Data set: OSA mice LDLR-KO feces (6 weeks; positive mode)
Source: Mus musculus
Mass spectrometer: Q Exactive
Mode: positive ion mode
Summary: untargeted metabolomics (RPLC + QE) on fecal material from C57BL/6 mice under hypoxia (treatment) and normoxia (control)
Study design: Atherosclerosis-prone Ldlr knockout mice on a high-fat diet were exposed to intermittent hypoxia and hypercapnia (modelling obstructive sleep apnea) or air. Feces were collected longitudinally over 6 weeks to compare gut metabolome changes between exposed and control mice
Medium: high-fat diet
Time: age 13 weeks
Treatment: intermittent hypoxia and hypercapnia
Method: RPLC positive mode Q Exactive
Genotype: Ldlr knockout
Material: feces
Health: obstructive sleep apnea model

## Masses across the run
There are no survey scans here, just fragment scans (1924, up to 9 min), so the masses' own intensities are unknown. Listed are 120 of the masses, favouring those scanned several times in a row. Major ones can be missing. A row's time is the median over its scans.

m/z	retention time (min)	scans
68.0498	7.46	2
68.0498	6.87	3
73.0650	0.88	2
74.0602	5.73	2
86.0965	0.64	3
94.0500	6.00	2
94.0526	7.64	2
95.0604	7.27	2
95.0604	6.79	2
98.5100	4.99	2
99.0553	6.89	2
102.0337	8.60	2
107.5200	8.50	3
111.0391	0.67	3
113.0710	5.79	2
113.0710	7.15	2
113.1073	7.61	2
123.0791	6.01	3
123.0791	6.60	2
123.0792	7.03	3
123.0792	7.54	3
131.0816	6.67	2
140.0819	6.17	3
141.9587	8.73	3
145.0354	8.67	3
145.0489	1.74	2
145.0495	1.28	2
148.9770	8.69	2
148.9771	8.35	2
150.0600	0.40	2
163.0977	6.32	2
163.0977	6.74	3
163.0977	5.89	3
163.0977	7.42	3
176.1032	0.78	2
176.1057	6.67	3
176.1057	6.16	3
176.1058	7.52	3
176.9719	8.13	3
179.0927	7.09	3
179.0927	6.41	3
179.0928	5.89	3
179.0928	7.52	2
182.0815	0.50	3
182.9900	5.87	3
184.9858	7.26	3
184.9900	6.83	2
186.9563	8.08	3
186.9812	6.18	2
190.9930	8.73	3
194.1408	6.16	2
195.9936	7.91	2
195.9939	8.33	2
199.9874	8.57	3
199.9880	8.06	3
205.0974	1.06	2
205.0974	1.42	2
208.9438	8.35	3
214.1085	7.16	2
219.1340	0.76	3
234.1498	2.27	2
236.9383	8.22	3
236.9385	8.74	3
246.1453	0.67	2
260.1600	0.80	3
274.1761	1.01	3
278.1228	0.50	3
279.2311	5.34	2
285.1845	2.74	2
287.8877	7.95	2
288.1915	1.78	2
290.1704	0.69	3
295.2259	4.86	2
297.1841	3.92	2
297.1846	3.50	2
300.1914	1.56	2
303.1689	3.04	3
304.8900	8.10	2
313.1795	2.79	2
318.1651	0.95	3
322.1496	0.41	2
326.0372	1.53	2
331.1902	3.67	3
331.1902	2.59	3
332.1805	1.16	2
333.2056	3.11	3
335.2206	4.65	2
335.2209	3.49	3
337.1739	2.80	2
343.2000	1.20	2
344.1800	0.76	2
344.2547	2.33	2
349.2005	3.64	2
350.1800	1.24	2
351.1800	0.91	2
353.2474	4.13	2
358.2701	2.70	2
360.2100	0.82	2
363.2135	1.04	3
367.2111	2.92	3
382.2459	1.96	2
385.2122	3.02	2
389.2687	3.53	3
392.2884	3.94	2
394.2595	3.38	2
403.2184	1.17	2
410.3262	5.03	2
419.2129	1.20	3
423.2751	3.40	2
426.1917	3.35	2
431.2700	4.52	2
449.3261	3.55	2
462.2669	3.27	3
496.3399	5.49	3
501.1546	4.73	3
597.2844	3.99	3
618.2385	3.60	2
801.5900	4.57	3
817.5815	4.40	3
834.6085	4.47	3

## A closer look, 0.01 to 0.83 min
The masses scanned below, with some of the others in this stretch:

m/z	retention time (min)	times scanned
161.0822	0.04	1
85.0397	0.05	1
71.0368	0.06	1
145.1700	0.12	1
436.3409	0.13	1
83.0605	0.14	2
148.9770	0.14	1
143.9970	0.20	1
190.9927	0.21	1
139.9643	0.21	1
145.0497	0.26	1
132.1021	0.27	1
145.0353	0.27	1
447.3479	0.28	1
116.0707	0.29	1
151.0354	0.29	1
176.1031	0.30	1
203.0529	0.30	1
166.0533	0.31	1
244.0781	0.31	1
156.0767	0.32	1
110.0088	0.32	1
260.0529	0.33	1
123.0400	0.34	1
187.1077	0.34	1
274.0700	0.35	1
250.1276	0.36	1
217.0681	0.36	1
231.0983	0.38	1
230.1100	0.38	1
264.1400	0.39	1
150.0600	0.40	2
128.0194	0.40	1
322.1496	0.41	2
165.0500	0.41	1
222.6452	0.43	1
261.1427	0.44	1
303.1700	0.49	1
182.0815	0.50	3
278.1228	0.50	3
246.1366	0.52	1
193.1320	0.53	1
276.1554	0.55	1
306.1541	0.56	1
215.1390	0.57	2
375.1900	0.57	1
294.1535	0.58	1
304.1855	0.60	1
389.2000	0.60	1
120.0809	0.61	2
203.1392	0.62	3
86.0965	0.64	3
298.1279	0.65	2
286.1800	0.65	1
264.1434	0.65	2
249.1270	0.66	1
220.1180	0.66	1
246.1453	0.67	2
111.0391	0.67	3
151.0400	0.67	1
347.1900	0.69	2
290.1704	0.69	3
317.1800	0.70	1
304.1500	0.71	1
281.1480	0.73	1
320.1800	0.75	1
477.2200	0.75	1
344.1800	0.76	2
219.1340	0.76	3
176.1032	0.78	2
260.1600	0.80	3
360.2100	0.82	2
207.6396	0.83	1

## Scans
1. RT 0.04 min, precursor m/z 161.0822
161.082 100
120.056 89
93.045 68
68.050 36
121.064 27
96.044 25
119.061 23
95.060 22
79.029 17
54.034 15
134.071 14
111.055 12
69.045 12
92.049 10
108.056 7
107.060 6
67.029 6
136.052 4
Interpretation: Ion formula C8H9N4+; adduct and structure open. Estimated probability 1.00.
Peaks: m/z 54.034 C3H4N+ | m/z 67.029 C3H3N2+ loss of C5H6N2 | m/z 68.050 C4H6N+ loss of C4H3N3 | m/z 69.045 C3H5N2+ loss of C5H4N2 | m/z 79.029 C4H3N2+ loss of C4H6N2 | m/z 92.049 C6H6N+ loss of C2H3N3 | m/z 93.045 C5H5N2+ loss of C3H4N2 | m/z 95.060 C5H7N2+ loss of C3H2N2 | m/z 107.060 C6H7N2+ loss of C2H2N2 | m/z 108.056 C5H6N3+ loss of C3H3N | m/z 119.061 C7H7N2+ loss of CH2N2 | m/z 120.056 C6H6N3+ loss of C2H3N | m/z 134.071 C7H8N3+ loss of HCN | m/z 161.082 C8H9N4+ (precursor)

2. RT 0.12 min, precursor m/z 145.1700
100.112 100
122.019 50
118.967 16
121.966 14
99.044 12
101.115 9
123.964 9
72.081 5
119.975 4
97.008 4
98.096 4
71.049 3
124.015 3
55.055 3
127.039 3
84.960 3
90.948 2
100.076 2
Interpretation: Ion C8H21N2+, likely [M+H]+ of C8H20N2; structure open. Estimated probability 0.91. Likely class: Organonitrogen compounds.
Peaks: m/z 72.081 C4H10N+ loss of C4H11N | m/z 100.112 C6H14N+ loss of C2H7N

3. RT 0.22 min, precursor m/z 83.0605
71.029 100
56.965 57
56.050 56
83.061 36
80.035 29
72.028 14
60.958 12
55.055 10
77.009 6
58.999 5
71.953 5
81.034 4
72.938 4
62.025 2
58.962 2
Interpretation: Ion formula C4H7N2+; adduct and structure open. This scan alone may not settle the call. Much of the strong signal is not assigned to this ion.

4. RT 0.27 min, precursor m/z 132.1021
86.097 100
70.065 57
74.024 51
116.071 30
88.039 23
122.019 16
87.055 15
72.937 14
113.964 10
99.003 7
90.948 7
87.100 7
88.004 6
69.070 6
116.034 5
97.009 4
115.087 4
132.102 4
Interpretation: Ion formula C6H14NO2+; adduct and structure open. Estimated probability 1.00. Likely class: Carboxylic acids and derivatives. Possibly formed in the source.
Peaks: m/z 69.070 C5H9+ loss of CH5NO2 | m/z 70.065 C4H8N+ loss of C2H6O2 | m/z 74.024 C2H4NO2+ loss of C4H10 | m/z 86.097 C5H12N+ loss of CH2O2 | m/z 88.039 C3H6NO2+ loss of C3H8 | m/z 116.071 C5H10NO2+ loss of CH4 | m/z 132.102 C6H14NO2+ (precursor)

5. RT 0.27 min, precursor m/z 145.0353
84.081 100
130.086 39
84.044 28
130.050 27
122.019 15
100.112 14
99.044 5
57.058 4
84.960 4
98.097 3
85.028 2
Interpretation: By mass alone: 84.044 C4H6NO+. Possible markers: 84.044 (glutamate or glutamine fragment).

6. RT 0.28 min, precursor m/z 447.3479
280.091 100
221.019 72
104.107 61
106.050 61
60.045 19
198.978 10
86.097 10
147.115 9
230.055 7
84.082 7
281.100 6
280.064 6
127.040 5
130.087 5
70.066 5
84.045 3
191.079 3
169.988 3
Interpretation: By mass alone: 106.050 C3H8NO3+, 104.107 C5H14NO+, 86.097 C5H12N+, 84.082 C5H10N+, 60.045 C2H6NO+. Possible markers: 104.107 (choline).

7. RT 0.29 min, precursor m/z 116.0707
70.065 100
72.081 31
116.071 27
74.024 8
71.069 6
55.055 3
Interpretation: Ion formula C5H10NO2+; adduct and structure open. Estimated probability 1.00. Likely class: Carboxylic acids and derivatives. Possibly formed in the source.
Peaks: m/z 70.065 C4H8N+ loss of CH2O2 | m/z 72.081 C4H10N+ loss of CO2 | m/z 74.024 C2H4NO2+ loss of C3H6 | m/z 116.071 C5H10NO2+ (precursor)

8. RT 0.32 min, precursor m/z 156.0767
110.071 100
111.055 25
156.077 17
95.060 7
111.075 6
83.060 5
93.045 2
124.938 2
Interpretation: histidine, C6H9N3O2, [M+H]+, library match (level 2). SMILES NC(Cc1cnc[nH]1)C(=O)O No standard was run, so an isomer is possible. Compound class: Carboxylic acids and derivatives.
Peaks: m/z 83.060 C4H7N2+ (piece *Cc1cnc[nH]1) | m/z 93.045 C5H5N2+ loss of CH5NO2 | m/z 95.060 C5H7N2+ loss of CH3NO2 | m/z 110.071 C5H8N3+ histidine immonium | m/z 156.077 C6H10N3O2+ (precursor)

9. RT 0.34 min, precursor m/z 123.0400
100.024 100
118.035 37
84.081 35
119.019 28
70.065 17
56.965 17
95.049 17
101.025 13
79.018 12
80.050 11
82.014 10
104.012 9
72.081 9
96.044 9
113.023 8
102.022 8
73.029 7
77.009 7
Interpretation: By mass alone: 73.029 C3H5O2+.

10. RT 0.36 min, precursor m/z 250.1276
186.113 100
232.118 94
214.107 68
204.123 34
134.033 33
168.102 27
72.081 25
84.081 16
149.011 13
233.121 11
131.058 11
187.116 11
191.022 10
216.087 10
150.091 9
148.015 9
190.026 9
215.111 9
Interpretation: Ion C10H20NO6+, likely [M+H]+ of C10H19NO6; structure open. Estimated probability 0.96. Likely class: Carboxylic acids and derivatives.
Ranked candidates for C10H19NO6 [M+H]+: CC(C)C(NCC1(O)OCC(O)C1O)C(=O)O (in silico): 14% | CC(C)C(NCC(=O)C(O)C(O)CO)C(=O)O: 13% | O=C(O)CCCCNCC1(O)OCC(O)C1O: 4% | other: 69%
Peaks: m/z 72.081 C4H10N+ | m/z 84.081 C5H10N+ | m/z 150.091 C9H12NO+ | m/z 168.102 C9H14NO2+ | m/z 186.113 C9H16NO3+ loss of CH2O2 + H2O | m/z 204.123 C9H18NO4+ loss of CH2O2 | m/z 214.107 C10H16NO4+ loss of 2 H2O | m/z 216.087 C9H14NO5+ | m/z 232.118 C10H18NO5+ loss of H2O

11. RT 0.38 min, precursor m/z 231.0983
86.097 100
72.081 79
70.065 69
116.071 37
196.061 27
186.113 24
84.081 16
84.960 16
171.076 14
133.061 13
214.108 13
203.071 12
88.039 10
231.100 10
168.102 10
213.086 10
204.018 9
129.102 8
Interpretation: [M+H]+ of C9H14N2O5; probably Aspartyl-proline, NC(CC(=O)O)C(=O)N1CCCC1C(=O)O or a near isomer. Estimated probability 0.71. Likely class: Carboxylic acids and derivatives.
Peaks: m/z 70.065 C4H8N+ | m/z 72.081 C4H10N+ | m/z 84.081 C5H10N+ | m/z 86.097 C5H12N+ | m/z 88.039 C3H6NO2+ | m/z 116.071 C5H10NO2+ | m/z 129.102 C6H13N2O+ | m/z 133.061 C4H9N2O3+ loss of C5H6O2 | m/z 171.076 C7H11N2O3+ loss of C2H4O2 | m/z 196.061 C9H10NO4+ loss of H2O + NH3 | m/z 213.086 C9H13N2O4+ loss of H2O | m/z 231.100 C9H15N2O5+ (precursor)

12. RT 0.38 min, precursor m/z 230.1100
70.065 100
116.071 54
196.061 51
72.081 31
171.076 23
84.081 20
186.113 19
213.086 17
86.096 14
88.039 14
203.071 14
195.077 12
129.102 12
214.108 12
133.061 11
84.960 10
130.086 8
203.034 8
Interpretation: By mass alone: 116.071 C5H10NO2+, 88.039 C3H6NO2+, 72.081 C4H10N+, 70.065 C4H8N+. Possible markers: 70.065 (proline immonium).

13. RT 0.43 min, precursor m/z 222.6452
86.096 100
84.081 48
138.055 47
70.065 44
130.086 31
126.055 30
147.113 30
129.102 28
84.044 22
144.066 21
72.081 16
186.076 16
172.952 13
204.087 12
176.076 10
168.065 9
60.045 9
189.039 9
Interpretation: Not annotated.

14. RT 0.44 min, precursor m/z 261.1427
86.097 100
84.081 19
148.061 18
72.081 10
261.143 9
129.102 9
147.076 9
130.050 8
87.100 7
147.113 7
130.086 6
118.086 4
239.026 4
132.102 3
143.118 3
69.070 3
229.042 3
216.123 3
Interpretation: Leu-Glu, C11H20N2O5, [M+H]+, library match (level 2). SMILES CC(C)CC(N)C(=O)NC(CCC(=O)O)C(=O)O A positional isomer or stereoisomer could give the same spectrum. (Organic acids and derivatives > Carboxylic acids and derivatives).
Peaks: m/z 69.070 C5H9+ | m/z 72.081 C4H10N+ | m/z 84.081 C5H10N+ | m/z 86.097 C5H12N+ | m/z 118.086 C5H12NO2+ | m/z 129.102 C6H13N2O+ | m/z 130.050 C5H8NO3+ | m/z 130.086 C6H12NO2+ | m/z 143.118 C7H15N2O+ | m/z 147.076 C5H11N2O3+ | m/z 147.113 C6H15N2O2+ | m/z 148.061 C5H10NO4+ | m/z 261.143 C11H21N2O5+ (precursor)

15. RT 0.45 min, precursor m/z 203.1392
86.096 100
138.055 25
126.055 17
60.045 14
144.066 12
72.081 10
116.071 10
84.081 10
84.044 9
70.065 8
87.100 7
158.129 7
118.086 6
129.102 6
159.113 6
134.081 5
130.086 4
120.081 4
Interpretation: Ion C9H19N2O3+, likely [M+H]+ of C9H18N2O3; structure open. Estimated probability 0.97. Likely class: Carboxylic acids and derivatives.
Peaks: m/z 60.045 C2H6NO+ | m/z 70.065 C4H8N+ | m/z 72.081 C4H10N+ | m/z 84.044 C4H6NO+ | m/z 84.081 C5H10N+ | m/z 86.096 C5H12N+ | m/z 116.071 C5H10NO2+ loss of C4H9NO | m/z 118.086 C5H12NO2+ loss of C4H7NO | m/z 120.081 C8H10N+ | m/z 126.055 C6H8NO2+ | m/z 129.102 C6H13N2O+ loss of C3H6O2 | m/z 130.086 C6H12NO2+ loss of C3H7NO | m/z 134.081 C5H12NO3+ loss of C4H7N | m/z 144.066 C6H10NO3+ loss of C3H9N | m/z 159.113 C7H15N2O2+ loss of C2H4O

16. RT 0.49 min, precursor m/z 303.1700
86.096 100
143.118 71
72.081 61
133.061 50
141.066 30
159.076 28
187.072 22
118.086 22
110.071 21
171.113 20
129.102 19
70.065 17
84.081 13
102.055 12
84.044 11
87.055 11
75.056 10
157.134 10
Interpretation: Best formula C17H22N2O3 as [M+H]+; not identified further.
Peaks: m/z 70.065 C4H8N+ | m/z 72.081 C4H10N+ | m/z 75.056 C2H7N2O+ | m/z 84.044 C4H6NO+ | m/z 84.081 C5H10N+ | m/z 86.096 C5H12N+ | m/z 87.055 C3H7N2O+ | m/z 102.055 C4H8NO2+ | m/z 118.086 C5H12NO2+ | m/z 129.102 C6H13N2O+ | m/z 133.061 C4H9N2O3+ | m/z 141.066 C6H9N2O2+ | m/z 143.118 C7H15N2O+ | m/z 157.134 C8H17N2O+ | m/z 159.076 C6H11N2O3+ | m/z 171.113 C8H15N2O2+

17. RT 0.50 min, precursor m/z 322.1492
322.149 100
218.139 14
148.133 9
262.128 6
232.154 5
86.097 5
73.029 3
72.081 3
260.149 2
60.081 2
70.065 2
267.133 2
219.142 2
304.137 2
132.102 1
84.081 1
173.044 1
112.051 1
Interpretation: Tentative composition C13H24NO8+. Estimated probability 0.76.
Peaks: m/z 60.081 C3H10N+ | m/z 70.065 C4H8N+ | m/z 72.081 C4H10N+ | m/z 73.029 C3H5O2+ | m/z 84.081 C5H10N+ | m/z 86.097 C5H12N+ | m/z 132.102 C6H14NO2+ | m/z 148.133 C7H18NO2+ | m/z 173.044 C7H9O5+ | m/z 218.139 C10H20NO4+ | m/z 232.154 C11H22NO4+ loss of C2H2O4 | m/z 260.149 C12H22NO5+ loss of CH2O3 | m/z 262.128 C11H20NO6+ loss of C2H4O2 | m/z 304.137 C13H22NO7+ loss of H2O | m/z 322.149 C13H24NO8+ (precursor)

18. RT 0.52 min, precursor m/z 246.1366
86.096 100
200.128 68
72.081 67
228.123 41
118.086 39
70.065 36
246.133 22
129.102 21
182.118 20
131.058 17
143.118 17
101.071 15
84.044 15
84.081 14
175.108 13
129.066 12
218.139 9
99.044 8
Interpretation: By mass alone: 101.071 C4H9N2O+, 86.096 C5H12N+, 84.081 C5H10N+, 84.044 C4H6NO+, 72.081 C4H10N+, 70.065 C4H8N+. Possible markers: 86.096 (leucine or isoleucine immonium), 70.065 (proline immonium).

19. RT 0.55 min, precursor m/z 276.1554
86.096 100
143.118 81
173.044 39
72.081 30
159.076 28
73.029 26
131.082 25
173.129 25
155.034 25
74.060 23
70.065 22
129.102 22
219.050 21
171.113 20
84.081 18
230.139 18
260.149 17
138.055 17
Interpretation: Ion C11H22N3O5+, likely [M+H]+ of C11H21N3O5; structure open. Estimated probability 0.99.
Ranked candidates for C11H21N3O5 [M+H]+: Gly-Ile-Ser, CCC(C)C(NC(=O)CN)C(=O)NC(CO)C(=O)O: 8% | Gly-Leu-Ser, CC(C)CC(NC(=O)CN)C(=O)NC(CO)C(=O)O: 4% | other: 88%
Peaks: m/z 70.065 C4H8N+ | m/z 72.081 C4H10N+ | m/z 73.029 C3H5O2+ | m/z 74.060 C3H8NO+ | m/z 84.081 C5H10N+ | m/z 86.096 C5H12N+ | m/z 129.102 C6H13N2O+ | m/z 131.082 C5H11N2O2+ | m/z 138.055 C7H8NO2+ | m/z 143.118 C7H15N2O+ | m/z 159.076 C6H11N2O3+ | m/z 171.113 C8H15N2O2+ | m/z 173.044 C7H9O5+ | m/z 173.129 C8H17N2O2+

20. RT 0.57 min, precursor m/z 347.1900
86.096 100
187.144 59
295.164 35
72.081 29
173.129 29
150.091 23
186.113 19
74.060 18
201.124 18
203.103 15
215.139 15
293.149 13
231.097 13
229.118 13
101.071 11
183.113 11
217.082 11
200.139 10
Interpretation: Ion C14H27N4O6+, likely [M+H]+ of C14H26N4O6; structure open. Estimated probability 0.98.
Peaks: m/z 72.081 C4H10N+ | m/z 74.060 C3H8NO+ | m/z 86.096 C5H12N+ | m/z 101.071 C4H9N2O+ | m/z 150.091 C9H12NO+ | m/z 173.129 C8H17N2O2+ | m/z 183.113 C9H15N2O2+ | m/z 186.113 C9H16NO3+ | m/z 187.144 C9H19N2O2+ | m/z 200.139 C9H18N3O2+ | m/z 201.124 C9H17N2O3+ | m/z 203.103 C8H15N2O4+ | m/z 215.139 C10H19N2O3+ | m/z 217.082 C8H13N2O5+ | m/z 229.118 C10H17N2O4+ | m/z 231.097 C9H15N2O5+

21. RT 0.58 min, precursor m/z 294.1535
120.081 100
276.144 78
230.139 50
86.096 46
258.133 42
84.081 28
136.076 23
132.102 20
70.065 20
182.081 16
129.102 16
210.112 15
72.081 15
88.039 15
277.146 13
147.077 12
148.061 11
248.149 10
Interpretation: Ion C12H24NO7+, likely [M+H]+ of C12H23NO7; structure open. Estimated probability 0.94. Likely class: Carboxylic acids and derivatives.
Ranked candidates for C12H23NO7 [M+H]+: CC(C)CC(NC(C=O)C(O)C(O)C(O)CO)C(=O)O: 7% | CC(C)CC(NCC(=O)C(O)C(O)C(O)CO)C(=O)O: 6% | other: 87%
Peaks: m/z 70.065 C4H8N+ | m/z 72.081 C4H10N+ | m/z 84.081 C5H10N+ | m/z 86.096 C5H12N+ | m/z 88.039 C3H6NO2+ | m/z 120.081 C8H10N+ | m/z 132.102 C6H14NO2+ | m/z 136.076 C8H10NO+ | m/z 148.061 C5H10NO4+ | m/z 182.081 C9H12NO3+ | m/z 210.112 C11H16NO3+ | m/z 230.139 C11H20NO4+ loss of CH2O2 + H2O | m/z 248.149 C11H22NO5+ loss of CH2O2 | m/z 258.133 C12H20NO5+ loss of 2 H2O | m/z 276.144 C12H22NO6+ loss of H2O

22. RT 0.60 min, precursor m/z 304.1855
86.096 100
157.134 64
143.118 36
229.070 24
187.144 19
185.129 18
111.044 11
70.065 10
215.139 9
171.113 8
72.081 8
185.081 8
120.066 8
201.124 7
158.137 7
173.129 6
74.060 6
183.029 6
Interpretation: Ion C13H26N3O5+, likely [M+H]+ of C13H25N3O5; structure open. Estimated probability 0.97. Likely class: Polypeptides.
Ranked candidates for C13H25N3O5 [M+H]+: Ile-Ala-Thr, CCC(C)C(N)C(=O)NC(C)C(=O)NC(C(=O)O)C(C)O: 24% | Leu-Ala-Thr, CC(C)CC(N)C(=O)NC(C)C(=O)NC(C(=O)O)C(C)O: 6% | other: 70%
Peaks: m/z 70.065 C4H8N+ | m/z 72.081 C4H10N+ | m/z 74.060 C3H8NO+ | m/z 86.096 C5H12N+ | m/z 111.044 C6H7O2+ | m/z 120.066 C4H10NO3+ | m/z 143.118 C7H15N2O+ | m/z 157.134 C8H17N2O+ | m/z 171.113 C8H15N2O2+ | m/z 173.129 C8H17N2O2+ | m/z 185.081 C9H13O4+ | m/z 185.129 C9H17N2O2+ | m/z 187.144 C9H19N2O2+ | m/z 201.124 C9H17N2O3+ | m/z 215.139 C10H19N2O3+ loss of C3H7NO2

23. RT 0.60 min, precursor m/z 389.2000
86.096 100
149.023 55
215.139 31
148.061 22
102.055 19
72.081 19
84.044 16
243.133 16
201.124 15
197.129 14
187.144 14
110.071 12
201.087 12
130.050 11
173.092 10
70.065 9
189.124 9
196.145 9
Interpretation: Ion C16H29N4O7+, likely [M+H]+ of C16H28N4O7; structure open. Estimated probability 0.99. Likely class: Polypeptides.
Peaks: m/z 70.065 C4H8N+ | m/z 72.081 C4H10N+ | m/z 84.044 C4H6NO+ | m/z 86.096 C5H12N+ | m/z 102.055 C4H8NO2+ | m/z 110.071 C5H8N3+ | m/z 130.050 C5H8NO3+ | m/z 148.061 C5H10NO4+ | m/z 149.023 C8H5O3+ | m/z 173.092 C7H13N2O3+ | m/z 187.144 C9H19N2O2+ | m/z 189.124 C8H17N2O3+ | m/z 196.145 C10H18N3O+ | m/z 197.129 C10H17N2O2+ | m/z 201.087 C8H13N2O4+ | m/z 201.124 C9H17N2O3+ | m/z 215.139 C10H19N2O3+ | m/z 243.133 C11H19N2O4+

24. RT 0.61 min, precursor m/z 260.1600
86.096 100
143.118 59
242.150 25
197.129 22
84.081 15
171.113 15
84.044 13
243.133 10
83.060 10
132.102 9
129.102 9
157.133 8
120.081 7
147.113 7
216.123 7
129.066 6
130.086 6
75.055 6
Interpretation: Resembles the [M+H]+ spectrum of Gly-Ile (CCC(C)C(NC(=O)CN)C(=O)O, m/z 189.1234); the precursor differs by +C3H5NO. That gives C11H21N3O4 ([M+H]+). Treat the relationship as a lead only.
Peaks: m/z 75.055 C2H7N2O+ | m/z 84.044 C4H6NO+ | m/z 84.081 C5H10N+ | m/z 86.096 C5H12N+ | m/z 120.081 C8H10N+ | m/z 129.102 C6H13N2O+ | m/z 130.086 C6H12NO2+ | m/z 132.102 C6H14NO2+ | m/z 143.118 C7H15N2O+ | m/z 147.113 C6H15N2O2+ | m/z 157.133 C8H17N2O+ | m/z 171.113 C8H15N2O2+ loss of C3H7NO2 | m/z 197.129 C10H17N2O2+ loss of CH5NO2 | m/z 242.150 C11H20N3O3+ loss of H2O | m/z 243.133 C11H19N2O4+ loss of NH3

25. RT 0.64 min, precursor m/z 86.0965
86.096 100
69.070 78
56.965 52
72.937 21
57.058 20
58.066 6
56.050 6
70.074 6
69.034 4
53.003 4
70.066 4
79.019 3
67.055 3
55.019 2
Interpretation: Ion formula C5H12N+; adduct and structure open. Estimated probability 1.00.
Ranked candidates: 1-amino-2-methylbutan-2-ol, CCC(C)(O)CN as [M+H-H2O]+: 5% | 2-methylbutan-1-imine, CCC(C)C=N as [M+H]+: 5% | other: 90%
Peaks: m/z 56.050 C3H6N+ loss of C2H6 | m/z 58.066 C3H8N+ loss of C2H4 | m/z 69.070 C5H9+ loss of NH3 | m/z 70.066 C4H8N+ loss of CH4 | m/z 86.096 C5H12N+ (precursor)

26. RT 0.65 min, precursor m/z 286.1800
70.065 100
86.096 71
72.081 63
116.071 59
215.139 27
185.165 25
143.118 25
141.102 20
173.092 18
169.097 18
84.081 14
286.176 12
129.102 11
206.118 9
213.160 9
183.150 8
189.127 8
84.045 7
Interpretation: Formula candidates: C18H24NO2+, score 0.43. By mass alone: 116.071 C5H10NO2+, 86.096 C5H12N+, 84.081 C5H10N+, 84.045 C4H6NO+, 72.081 C4H10N+, 70.065 C4H8N+. Possible markers: 86.096 (leucine or isoleucine immonium), 70.065 (proline immonium).

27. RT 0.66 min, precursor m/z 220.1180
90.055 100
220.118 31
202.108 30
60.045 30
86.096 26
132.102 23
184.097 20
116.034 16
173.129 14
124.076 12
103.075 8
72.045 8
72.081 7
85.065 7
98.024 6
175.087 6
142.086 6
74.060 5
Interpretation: Formula C9H17NO5, ion [M+H]+. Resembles pantothenic acid (CC(C)(CO)C(O)C(=O)NCCC(=O)O) but not peak for peak; possibly an isomer. Compound class: Organooxygen compounds.
Peaks: m/z 72.045 C3H6NO+ | m/z 85.065 C5H9O+ | m/z 86.096 C5H12N+ | m/z 90.055 C3H8NO2+ | m/z 98.024 C4H4NO2+ | m/z 103.075 C5H11O2+ | m/z 116.034 C4H6NO3+ | m/z 124.076 C7H10NO+ | m/z 142.086 C7H12NO2+ loss of C2H6O3 | m/z 184.097 C9H14NO3+ loss of 2 H2O | m/z 202.108 C9H16NO4+ loss of H2O | m/z 220.118 C9H18NO5+ (precursor)

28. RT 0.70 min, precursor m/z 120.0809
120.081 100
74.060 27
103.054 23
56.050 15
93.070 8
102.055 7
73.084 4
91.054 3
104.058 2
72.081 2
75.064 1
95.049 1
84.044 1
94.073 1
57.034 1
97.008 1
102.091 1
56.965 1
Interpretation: Ion formula C8H10N+; adduct and structure open. This scan alone may not settle the call. Estimated probability 0.95.
Peaks: m/z 56.050 C3H6N+ loss of C5H4 | m/z 91.054 C7H7+ loss of CH3N | m/z 93.070 C7H9+ loss of HCN | m/z 103.054 C8H7+ loss of NH3 | m/z 120.081 C8H10N+ (precursor)

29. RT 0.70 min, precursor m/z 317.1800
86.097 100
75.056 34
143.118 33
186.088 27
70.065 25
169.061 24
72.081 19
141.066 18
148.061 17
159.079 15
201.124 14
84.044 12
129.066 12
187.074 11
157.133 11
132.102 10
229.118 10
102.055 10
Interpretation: Ion C13H25N4O5+, likely [M+H]+ of C13H24N4O5; structure open. Estimated probability 0.99. Likely class: Carboxylic acids and derivatives.
Peaks: m/z 70.065 C4H8N+ | m/z 72.081 C4H10N+ | m/z 75.056 C2H7N2O+ | m/z 84.044 C4H6NO+ | m/z 86.097 C5H12N+ | m/z 102.055 C4H8NO2+ | m/z 129.066 C5H9N2O2+ | m/z 132.102 C6H14NO2+ | m/z 141.066 C6H9N2O2+ | m/z 143.118 C7H15N2O+ | m/z 148.061 C5H10NO4+ | m/z 157.133 C8H17N2O+ | m/z 169.061 C7H9N2O3+ | m/z 186.088 C7H12N3O3+ | m/z 201.124 C9H17N2O3+ | m/z 229.118 C10H17N2O4+ loss of C3H8N2O

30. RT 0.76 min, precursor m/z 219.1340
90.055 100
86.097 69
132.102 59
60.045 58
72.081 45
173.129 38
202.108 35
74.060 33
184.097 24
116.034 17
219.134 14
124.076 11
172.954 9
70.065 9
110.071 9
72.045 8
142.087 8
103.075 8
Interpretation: Tentatively Serylleucine, CC(C)CC(NC(=O)C(N)CO)C(=O)O or a related isomer (C9H18N2O4, [M+H]+). Estimated probability 0.63. Likely class: Carboxylic acids and derivatives.
Ranked candidates for C9H18N2O4 [M+H]+: Serylleucine, CC(C)CC(NC(=O)C(N)CO)C(=O)O: 19% | Ser-Ile, CCC(C)C(NC(=O)C(N)CO)C(=O)O: 19% | other: 62%
Peaks: m/z 60.045 C2H6NO+ | m/z 70.065 C4H8N+ | m/z 72.045 C3H6NO+ | m/z 72.081 C4H10N+ | m/z 74.060 C3H8NO+ | m/z 86.097 C5H12N+ | m/z 90.055 C3H8NO2+ | m/z 103.075 C5H11O2+ | m/z 116.034 C4H6NO3+ | m/z 124.076 C7H10NO+ | m/z 132.102 C6H14NO2+ loss of C3H5NO2 | m/z 142.087 C7H12NO2+ loss of C2H7NO2 | m/z 173.129 C8H17N2O2+ loss of CH2O2 | m/z 184.097 C9H14NO3+ loss of H2O + NH3 | m/z 202.108 C9H16NO4+ loss of NH3 | m/z 219.134 C9H19N2O4+ (precursor)

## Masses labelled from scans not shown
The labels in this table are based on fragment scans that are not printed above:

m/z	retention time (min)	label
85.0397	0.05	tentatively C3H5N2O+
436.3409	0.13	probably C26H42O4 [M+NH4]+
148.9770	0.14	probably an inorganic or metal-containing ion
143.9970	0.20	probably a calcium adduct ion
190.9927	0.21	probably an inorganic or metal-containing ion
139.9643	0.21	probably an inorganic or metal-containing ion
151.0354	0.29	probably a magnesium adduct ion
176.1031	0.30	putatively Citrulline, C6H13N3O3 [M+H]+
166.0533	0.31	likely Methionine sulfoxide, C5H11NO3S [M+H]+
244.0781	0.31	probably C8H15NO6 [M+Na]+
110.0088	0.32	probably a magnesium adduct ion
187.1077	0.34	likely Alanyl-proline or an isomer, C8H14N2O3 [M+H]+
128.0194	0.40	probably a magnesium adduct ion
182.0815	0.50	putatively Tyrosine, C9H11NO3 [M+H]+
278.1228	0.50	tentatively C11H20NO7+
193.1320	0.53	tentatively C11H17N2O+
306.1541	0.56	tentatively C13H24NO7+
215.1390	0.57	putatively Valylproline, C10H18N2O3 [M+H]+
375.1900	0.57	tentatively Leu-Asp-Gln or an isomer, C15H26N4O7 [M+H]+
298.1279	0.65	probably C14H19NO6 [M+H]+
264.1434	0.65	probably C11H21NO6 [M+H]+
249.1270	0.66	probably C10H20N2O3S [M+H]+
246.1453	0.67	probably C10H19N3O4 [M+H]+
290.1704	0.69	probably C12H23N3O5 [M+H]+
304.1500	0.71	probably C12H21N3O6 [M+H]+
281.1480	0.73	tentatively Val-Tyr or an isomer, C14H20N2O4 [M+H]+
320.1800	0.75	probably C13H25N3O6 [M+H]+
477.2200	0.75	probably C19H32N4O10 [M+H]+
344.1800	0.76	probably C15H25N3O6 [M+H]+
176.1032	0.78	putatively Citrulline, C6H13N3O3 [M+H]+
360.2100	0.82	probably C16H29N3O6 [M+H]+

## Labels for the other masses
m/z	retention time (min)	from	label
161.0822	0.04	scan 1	C8H9N4+
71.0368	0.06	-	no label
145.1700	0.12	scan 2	probably C8H20N2 [M+H]+
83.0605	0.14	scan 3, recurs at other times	probably C4H7N2+ (the spectrum may be mixed) (perhaps background, or a peak's tail)
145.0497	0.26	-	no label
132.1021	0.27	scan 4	C6H14NO2+
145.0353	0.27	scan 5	no label
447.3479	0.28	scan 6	no label
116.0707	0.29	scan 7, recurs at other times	C5H10NO2+ (perhaps background, or a peak's tail)
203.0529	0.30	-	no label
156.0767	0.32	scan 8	putatively histidine, C6H9N3O2 [M+H]+
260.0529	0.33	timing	probably [M+K]+ of the molecule that gives 244.0781 (C8H15NO6)
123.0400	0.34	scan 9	no label
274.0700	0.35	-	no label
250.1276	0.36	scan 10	probably C10H19NO6 [M+H]+
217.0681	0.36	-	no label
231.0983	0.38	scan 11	likely Aspartyl-proline or an isomer, C9H14N2O5 [M+H]+
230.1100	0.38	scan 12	no label
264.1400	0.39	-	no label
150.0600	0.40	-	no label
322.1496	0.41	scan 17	tentatively C13H24NO8+
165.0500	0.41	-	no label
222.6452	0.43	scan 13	no label
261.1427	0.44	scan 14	putatively Leu-Glu or an isomer, C11H20N2O5 [M+H]+
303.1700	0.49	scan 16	probably C17H22N2O3 [M+H]+
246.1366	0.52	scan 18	no label
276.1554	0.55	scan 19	probably C11H21N3O5 [M+H]+
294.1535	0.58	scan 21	probably C12H23NO7 [M+H]+
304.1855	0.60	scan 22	probably C13H25N3O5 [M+H]+
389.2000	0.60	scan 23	probably C16H28N4O7 [M+H]+
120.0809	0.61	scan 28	probably C8H10N+
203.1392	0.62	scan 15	probably C9H18N2O3 [M+H]+
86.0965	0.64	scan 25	C5H12N+
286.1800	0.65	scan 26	no label
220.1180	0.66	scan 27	tentatively pantothenic acid or an isomer, C9H17NO5 [M+H]+
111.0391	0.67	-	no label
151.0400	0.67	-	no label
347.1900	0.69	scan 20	probably C14H26N4O6 [M+H]+
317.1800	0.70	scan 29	probably C13H24N4O5 [M+H]+
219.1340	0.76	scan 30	tentatively Serylleucine or an isomer, C9H18N2O4 [M+H]+
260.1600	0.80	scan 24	probably C11H21N3O4 [M+H]+
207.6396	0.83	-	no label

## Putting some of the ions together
- At 0.31 min, 2 masses probably come from one molecule, C8H15NO6: 244.0781 [M+Na]+ and 260.0529 [M+K]+.